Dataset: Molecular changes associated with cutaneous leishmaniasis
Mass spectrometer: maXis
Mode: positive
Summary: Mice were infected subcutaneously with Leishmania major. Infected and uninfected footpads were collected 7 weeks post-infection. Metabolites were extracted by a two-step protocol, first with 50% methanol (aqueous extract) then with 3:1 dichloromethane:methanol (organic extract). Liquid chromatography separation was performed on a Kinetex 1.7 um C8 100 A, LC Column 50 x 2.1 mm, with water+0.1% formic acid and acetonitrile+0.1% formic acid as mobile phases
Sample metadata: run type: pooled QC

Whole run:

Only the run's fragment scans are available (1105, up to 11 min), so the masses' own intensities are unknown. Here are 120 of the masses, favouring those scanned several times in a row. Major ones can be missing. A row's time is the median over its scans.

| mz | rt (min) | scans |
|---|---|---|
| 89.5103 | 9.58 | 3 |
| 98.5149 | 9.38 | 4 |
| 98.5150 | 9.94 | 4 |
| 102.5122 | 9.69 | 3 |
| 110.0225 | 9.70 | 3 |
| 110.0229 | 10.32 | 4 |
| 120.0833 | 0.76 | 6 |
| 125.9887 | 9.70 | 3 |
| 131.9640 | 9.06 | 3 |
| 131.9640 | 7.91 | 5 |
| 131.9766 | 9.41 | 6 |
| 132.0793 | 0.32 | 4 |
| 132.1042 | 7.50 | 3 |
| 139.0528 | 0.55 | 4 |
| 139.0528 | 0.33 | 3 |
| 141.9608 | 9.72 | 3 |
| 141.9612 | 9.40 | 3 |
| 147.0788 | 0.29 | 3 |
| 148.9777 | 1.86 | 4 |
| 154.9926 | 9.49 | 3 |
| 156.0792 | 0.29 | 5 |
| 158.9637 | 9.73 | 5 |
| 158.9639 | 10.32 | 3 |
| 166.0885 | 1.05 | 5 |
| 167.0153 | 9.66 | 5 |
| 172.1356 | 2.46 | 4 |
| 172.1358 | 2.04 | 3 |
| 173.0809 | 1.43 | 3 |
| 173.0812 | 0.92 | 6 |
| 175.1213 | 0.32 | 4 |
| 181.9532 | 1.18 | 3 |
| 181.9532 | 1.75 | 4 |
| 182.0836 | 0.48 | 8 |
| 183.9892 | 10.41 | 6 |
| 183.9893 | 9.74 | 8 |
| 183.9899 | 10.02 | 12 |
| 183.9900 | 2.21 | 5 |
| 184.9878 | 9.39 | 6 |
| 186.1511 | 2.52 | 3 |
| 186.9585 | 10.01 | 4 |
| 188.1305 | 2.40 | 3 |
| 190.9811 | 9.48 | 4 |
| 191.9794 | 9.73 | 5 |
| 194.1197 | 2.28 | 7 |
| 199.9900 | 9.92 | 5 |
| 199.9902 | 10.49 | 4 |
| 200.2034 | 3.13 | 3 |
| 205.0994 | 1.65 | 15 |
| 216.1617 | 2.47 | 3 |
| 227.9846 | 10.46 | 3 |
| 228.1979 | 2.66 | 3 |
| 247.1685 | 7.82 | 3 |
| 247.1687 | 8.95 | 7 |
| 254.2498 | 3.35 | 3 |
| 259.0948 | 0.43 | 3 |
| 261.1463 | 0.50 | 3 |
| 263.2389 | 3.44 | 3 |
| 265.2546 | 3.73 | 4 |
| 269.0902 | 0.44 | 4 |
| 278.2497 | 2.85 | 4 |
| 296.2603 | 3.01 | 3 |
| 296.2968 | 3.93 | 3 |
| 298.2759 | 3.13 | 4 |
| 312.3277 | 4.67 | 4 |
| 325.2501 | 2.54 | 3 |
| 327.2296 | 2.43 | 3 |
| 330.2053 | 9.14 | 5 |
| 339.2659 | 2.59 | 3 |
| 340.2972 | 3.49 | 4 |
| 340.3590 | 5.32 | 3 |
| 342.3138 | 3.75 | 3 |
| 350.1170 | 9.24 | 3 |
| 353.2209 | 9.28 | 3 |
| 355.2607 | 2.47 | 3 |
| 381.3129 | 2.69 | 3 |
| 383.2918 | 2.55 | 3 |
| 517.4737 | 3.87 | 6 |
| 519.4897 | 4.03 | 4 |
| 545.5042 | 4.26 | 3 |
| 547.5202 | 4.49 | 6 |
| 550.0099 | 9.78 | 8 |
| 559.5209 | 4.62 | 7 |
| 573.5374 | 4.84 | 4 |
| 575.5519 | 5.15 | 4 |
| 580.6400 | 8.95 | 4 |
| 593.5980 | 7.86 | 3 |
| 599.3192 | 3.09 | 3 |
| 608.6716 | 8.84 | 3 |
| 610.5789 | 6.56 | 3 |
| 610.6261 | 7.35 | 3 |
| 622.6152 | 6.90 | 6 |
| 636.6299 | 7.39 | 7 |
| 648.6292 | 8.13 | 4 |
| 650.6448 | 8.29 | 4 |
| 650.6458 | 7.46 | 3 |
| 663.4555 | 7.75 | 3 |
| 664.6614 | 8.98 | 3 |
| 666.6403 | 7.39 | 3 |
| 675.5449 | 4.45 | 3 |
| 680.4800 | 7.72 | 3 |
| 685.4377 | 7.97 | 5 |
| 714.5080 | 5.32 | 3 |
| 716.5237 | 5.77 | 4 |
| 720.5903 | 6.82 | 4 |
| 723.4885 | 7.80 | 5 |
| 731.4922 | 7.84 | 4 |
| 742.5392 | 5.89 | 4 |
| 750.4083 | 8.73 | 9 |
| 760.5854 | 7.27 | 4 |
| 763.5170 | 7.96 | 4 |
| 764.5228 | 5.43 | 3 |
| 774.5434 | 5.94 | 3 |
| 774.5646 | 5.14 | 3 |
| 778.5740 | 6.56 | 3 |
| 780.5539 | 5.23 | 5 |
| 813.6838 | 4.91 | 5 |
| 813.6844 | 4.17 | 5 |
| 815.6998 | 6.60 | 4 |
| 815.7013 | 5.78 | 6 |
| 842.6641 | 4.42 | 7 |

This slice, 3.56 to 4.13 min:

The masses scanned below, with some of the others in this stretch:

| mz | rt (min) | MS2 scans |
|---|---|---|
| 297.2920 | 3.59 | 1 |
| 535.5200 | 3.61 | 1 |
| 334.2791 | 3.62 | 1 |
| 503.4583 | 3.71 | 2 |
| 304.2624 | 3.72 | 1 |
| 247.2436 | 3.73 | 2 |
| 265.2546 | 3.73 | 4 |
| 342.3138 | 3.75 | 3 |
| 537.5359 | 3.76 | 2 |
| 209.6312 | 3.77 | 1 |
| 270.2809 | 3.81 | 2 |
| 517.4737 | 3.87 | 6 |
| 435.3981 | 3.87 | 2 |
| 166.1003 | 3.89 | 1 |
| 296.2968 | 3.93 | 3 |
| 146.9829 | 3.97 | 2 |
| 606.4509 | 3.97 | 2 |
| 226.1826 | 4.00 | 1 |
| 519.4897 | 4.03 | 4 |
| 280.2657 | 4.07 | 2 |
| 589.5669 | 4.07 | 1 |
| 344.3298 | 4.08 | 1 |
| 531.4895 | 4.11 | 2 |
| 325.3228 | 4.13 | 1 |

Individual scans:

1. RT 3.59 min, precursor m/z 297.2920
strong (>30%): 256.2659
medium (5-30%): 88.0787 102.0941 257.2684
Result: Tentative composition C18H37N2O+. Estimated probability 0.86.
Peak assignments: 256.2659 C16H34NO+ (C2H3N lost)

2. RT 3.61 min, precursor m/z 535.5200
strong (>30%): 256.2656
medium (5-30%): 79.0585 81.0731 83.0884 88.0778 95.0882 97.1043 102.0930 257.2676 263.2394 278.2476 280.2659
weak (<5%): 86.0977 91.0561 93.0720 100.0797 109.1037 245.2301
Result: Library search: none. Candidate ion formulas, none certain: C34H67N2O2+ 0.25.

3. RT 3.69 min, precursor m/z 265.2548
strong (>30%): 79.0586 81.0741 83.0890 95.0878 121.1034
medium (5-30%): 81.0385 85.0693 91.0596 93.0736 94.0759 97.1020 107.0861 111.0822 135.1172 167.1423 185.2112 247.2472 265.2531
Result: The ion is C18H33O+. Much of the strong signal is not assigned to this ion.

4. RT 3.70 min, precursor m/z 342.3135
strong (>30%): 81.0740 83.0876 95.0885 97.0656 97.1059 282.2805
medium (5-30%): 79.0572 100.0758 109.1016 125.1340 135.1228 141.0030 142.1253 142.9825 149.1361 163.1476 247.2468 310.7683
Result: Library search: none. No confident formula. Low-mass fragments fit 125.1340 C9H17+, 109.1016 C8H13+.

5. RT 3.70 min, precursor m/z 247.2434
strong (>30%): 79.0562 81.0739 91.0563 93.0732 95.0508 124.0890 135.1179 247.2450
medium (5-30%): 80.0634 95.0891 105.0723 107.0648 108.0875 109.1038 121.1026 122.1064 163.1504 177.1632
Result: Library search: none. No confident formula. Low-mass fragments fit 135.1179 C10H15+, 121.1026 C9H13+.

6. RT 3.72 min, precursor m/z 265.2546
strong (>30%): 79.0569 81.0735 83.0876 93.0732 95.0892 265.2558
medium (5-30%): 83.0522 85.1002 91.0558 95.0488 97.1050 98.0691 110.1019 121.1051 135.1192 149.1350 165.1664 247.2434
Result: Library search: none. No confident formula.

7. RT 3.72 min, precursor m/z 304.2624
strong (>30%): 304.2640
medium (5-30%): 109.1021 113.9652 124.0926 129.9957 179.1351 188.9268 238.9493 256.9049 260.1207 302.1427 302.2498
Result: Tentative composition C18H35NNaO+. This ion alone may not settle the call.

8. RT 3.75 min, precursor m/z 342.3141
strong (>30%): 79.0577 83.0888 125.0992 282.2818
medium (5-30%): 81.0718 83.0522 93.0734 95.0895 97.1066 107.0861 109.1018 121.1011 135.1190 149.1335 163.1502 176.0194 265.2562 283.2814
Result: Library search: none. No confident formula. Low-mass fragments fit 149.1335 C11H17+, 121.1011 C9H13+, 109.1018 C8H13+, 107.0861 C8H11+.

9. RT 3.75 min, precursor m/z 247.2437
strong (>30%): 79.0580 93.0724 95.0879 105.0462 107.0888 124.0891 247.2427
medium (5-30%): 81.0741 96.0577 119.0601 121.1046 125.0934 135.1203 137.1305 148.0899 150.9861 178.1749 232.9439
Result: Tentative composition C18H31+. This ion alone may not settle the call. Much of the strong signal is not assigned to this ion.

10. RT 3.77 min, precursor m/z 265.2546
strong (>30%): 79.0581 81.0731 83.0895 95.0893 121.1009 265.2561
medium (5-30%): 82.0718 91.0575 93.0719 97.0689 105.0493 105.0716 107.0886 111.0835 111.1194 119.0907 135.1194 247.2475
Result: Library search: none. No confident formula.

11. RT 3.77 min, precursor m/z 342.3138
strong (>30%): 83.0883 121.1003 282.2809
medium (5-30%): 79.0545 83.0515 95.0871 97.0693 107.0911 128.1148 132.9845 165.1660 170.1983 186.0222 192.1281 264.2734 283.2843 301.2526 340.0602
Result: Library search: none. No confident formula. Low-mass fragments fit 79.0545 C6H7+.

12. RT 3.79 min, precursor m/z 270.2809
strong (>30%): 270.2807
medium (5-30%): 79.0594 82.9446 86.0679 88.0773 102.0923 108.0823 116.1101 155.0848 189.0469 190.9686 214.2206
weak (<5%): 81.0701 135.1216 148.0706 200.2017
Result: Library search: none. No confident formula. Low-mass fragments fit 102.0923 C5H12NO+.

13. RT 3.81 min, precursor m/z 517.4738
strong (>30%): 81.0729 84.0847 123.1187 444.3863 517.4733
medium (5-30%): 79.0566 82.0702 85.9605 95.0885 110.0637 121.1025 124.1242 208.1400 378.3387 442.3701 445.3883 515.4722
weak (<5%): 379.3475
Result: Tentative composition C33H61N2O2+. Much of the strong signal is not assigned to this ion.

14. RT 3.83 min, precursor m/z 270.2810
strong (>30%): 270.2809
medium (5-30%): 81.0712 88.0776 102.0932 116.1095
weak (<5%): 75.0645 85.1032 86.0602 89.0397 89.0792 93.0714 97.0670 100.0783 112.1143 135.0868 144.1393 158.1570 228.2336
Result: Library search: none. No confident formula. Precursor loses C3H6 to 228.2336. Low-mass fragments fit 144.1393 C8H18NO+, 86.0602 C4H8NO+.

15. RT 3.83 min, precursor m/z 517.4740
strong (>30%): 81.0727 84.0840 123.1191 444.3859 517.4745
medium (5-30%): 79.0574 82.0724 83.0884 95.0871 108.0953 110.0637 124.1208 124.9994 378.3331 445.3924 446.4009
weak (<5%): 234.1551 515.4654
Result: Tentative composition C33H61N2O2+. Much of the strong signal is not assigned to this ion.

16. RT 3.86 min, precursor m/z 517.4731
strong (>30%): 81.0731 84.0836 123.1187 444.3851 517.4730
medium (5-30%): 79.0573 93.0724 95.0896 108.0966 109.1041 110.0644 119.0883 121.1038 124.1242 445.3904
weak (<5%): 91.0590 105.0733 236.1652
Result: Tentative composition C33H61N2O2+. Much of the strong signal is not assigned to this ion.

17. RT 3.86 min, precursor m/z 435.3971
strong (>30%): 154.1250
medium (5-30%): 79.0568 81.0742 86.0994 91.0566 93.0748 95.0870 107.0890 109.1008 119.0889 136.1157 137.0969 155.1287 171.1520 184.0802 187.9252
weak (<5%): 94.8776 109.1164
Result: Tentative composition C27H51N2O2+. This scan alone may not settle the call. Much of the strong signal is not assigned to this ion.

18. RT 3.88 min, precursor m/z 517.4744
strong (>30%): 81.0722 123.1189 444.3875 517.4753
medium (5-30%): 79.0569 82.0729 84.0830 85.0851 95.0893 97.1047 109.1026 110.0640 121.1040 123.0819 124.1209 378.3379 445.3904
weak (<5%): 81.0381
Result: Tentative composition C33H61N2O2+. Much of the strong signal is not assigned to this ion.

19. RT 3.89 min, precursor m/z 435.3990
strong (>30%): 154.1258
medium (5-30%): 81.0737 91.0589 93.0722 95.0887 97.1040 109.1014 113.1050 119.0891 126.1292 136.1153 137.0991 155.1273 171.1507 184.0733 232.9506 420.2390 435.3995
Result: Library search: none. No confident formula. Low-mass fragments fit 171.1507 C9H19N2O+, 126.1292 C8H16N+, 109.1014 C8H13+.

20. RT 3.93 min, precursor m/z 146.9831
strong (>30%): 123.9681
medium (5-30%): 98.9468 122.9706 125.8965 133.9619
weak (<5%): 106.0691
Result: Reads as inorganic or metal-containing ion. Estimated probability 0.80.

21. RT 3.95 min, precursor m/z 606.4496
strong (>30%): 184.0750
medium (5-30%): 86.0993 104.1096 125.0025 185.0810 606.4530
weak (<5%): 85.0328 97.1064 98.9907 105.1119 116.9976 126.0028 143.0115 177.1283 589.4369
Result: Likely the lipid LPC 24:1 (C32H64NO7P, [M+H]+). Estimated probability 0.73.
Peak assignments: 606.4530 C32H65NO7P+ precursor; 143.0115 C2H8O5P+

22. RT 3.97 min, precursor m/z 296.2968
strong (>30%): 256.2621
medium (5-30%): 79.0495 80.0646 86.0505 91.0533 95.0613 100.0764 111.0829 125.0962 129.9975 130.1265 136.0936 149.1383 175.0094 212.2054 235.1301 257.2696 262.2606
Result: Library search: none. Candidate ion formulas, none certain: C19H38NO+ 0.23. Low-mass fragments fit 95.0613 C5H7N2+.

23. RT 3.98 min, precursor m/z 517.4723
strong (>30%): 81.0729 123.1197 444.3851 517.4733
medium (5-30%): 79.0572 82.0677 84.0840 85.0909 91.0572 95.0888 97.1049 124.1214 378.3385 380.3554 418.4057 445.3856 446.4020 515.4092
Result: Tentative composition C33H61N2O2+. Much of the strong signal is not assigned to this ion.

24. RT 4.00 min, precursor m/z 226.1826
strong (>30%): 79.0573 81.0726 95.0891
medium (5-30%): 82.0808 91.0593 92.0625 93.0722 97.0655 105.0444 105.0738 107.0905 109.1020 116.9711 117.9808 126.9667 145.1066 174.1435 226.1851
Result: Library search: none. No confident formula. Low-mass fragments fit 109.1020 C8H13+.

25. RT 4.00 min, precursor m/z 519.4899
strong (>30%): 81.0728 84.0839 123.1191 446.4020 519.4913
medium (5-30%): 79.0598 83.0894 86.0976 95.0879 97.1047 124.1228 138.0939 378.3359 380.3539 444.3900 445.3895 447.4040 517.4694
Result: Tentative composition C33H63N2O2+. Much of the strong signal is not assigned to this ion.

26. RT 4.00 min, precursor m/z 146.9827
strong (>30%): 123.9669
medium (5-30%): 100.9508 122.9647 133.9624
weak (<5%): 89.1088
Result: Reads as inorganic or metal-containing ion. This scan alone may not settle the call. Estimated probability 0.67.

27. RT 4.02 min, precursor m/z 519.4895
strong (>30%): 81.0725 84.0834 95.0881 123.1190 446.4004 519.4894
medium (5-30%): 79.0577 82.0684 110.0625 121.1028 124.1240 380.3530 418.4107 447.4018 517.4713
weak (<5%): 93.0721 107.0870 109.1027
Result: Tentative composition C33H63N2O2+. Much of the strong signal is not assigned to this ion.

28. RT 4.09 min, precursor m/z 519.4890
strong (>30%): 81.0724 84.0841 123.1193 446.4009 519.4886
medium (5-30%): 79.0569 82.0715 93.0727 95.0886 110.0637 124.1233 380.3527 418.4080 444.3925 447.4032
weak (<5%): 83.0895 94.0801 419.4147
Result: Tentative composition C33H63N2O2+. Much of the strong signal is not assigned to this ion.

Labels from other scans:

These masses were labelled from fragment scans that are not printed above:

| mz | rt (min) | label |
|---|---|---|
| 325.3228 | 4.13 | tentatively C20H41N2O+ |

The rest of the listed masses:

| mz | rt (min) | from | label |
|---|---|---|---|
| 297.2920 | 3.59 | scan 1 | tentatively C18H37N2O+ |
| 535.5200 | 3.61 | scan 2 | not assigned |
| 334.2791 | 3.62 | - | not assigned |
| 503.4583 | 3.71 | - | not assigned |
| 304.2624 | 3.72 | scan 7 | tentatively C18H35NNaO+ |
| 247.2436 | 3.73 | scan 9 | tentatively C18H31+ (the spectrum may be mixed) |
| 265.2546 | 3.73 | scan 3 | probably C18H33O+ (the spectrum may be mixed) |
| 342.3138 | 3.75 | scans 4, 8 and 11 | not assigned |
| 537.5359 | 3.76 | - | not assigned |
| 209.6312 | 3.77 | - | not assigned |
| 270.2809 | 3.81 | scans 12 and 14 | not assigned |
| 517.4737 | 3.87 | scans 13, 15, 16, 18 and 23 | tentatively C33H61N2O2+ (the spectrum may be mixed) |
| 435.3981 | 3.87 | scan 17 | tentatively C27H51N2O2+ (the spectrum may be mixed) |
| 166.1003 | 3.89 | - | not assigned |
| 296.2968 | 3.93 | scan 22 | not assigned |
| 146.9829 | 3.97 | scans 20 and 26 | probably an inorganic or metal-containing ion |
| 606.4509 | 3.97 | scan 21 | likely LPC 24:1, C32H64NO7P [M+H]+ |
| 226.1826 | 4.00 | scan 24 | not assigned |
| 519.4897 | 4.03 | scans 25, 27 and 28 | tentatively C33H63N2O2+ (the spectrum may be mixed) |
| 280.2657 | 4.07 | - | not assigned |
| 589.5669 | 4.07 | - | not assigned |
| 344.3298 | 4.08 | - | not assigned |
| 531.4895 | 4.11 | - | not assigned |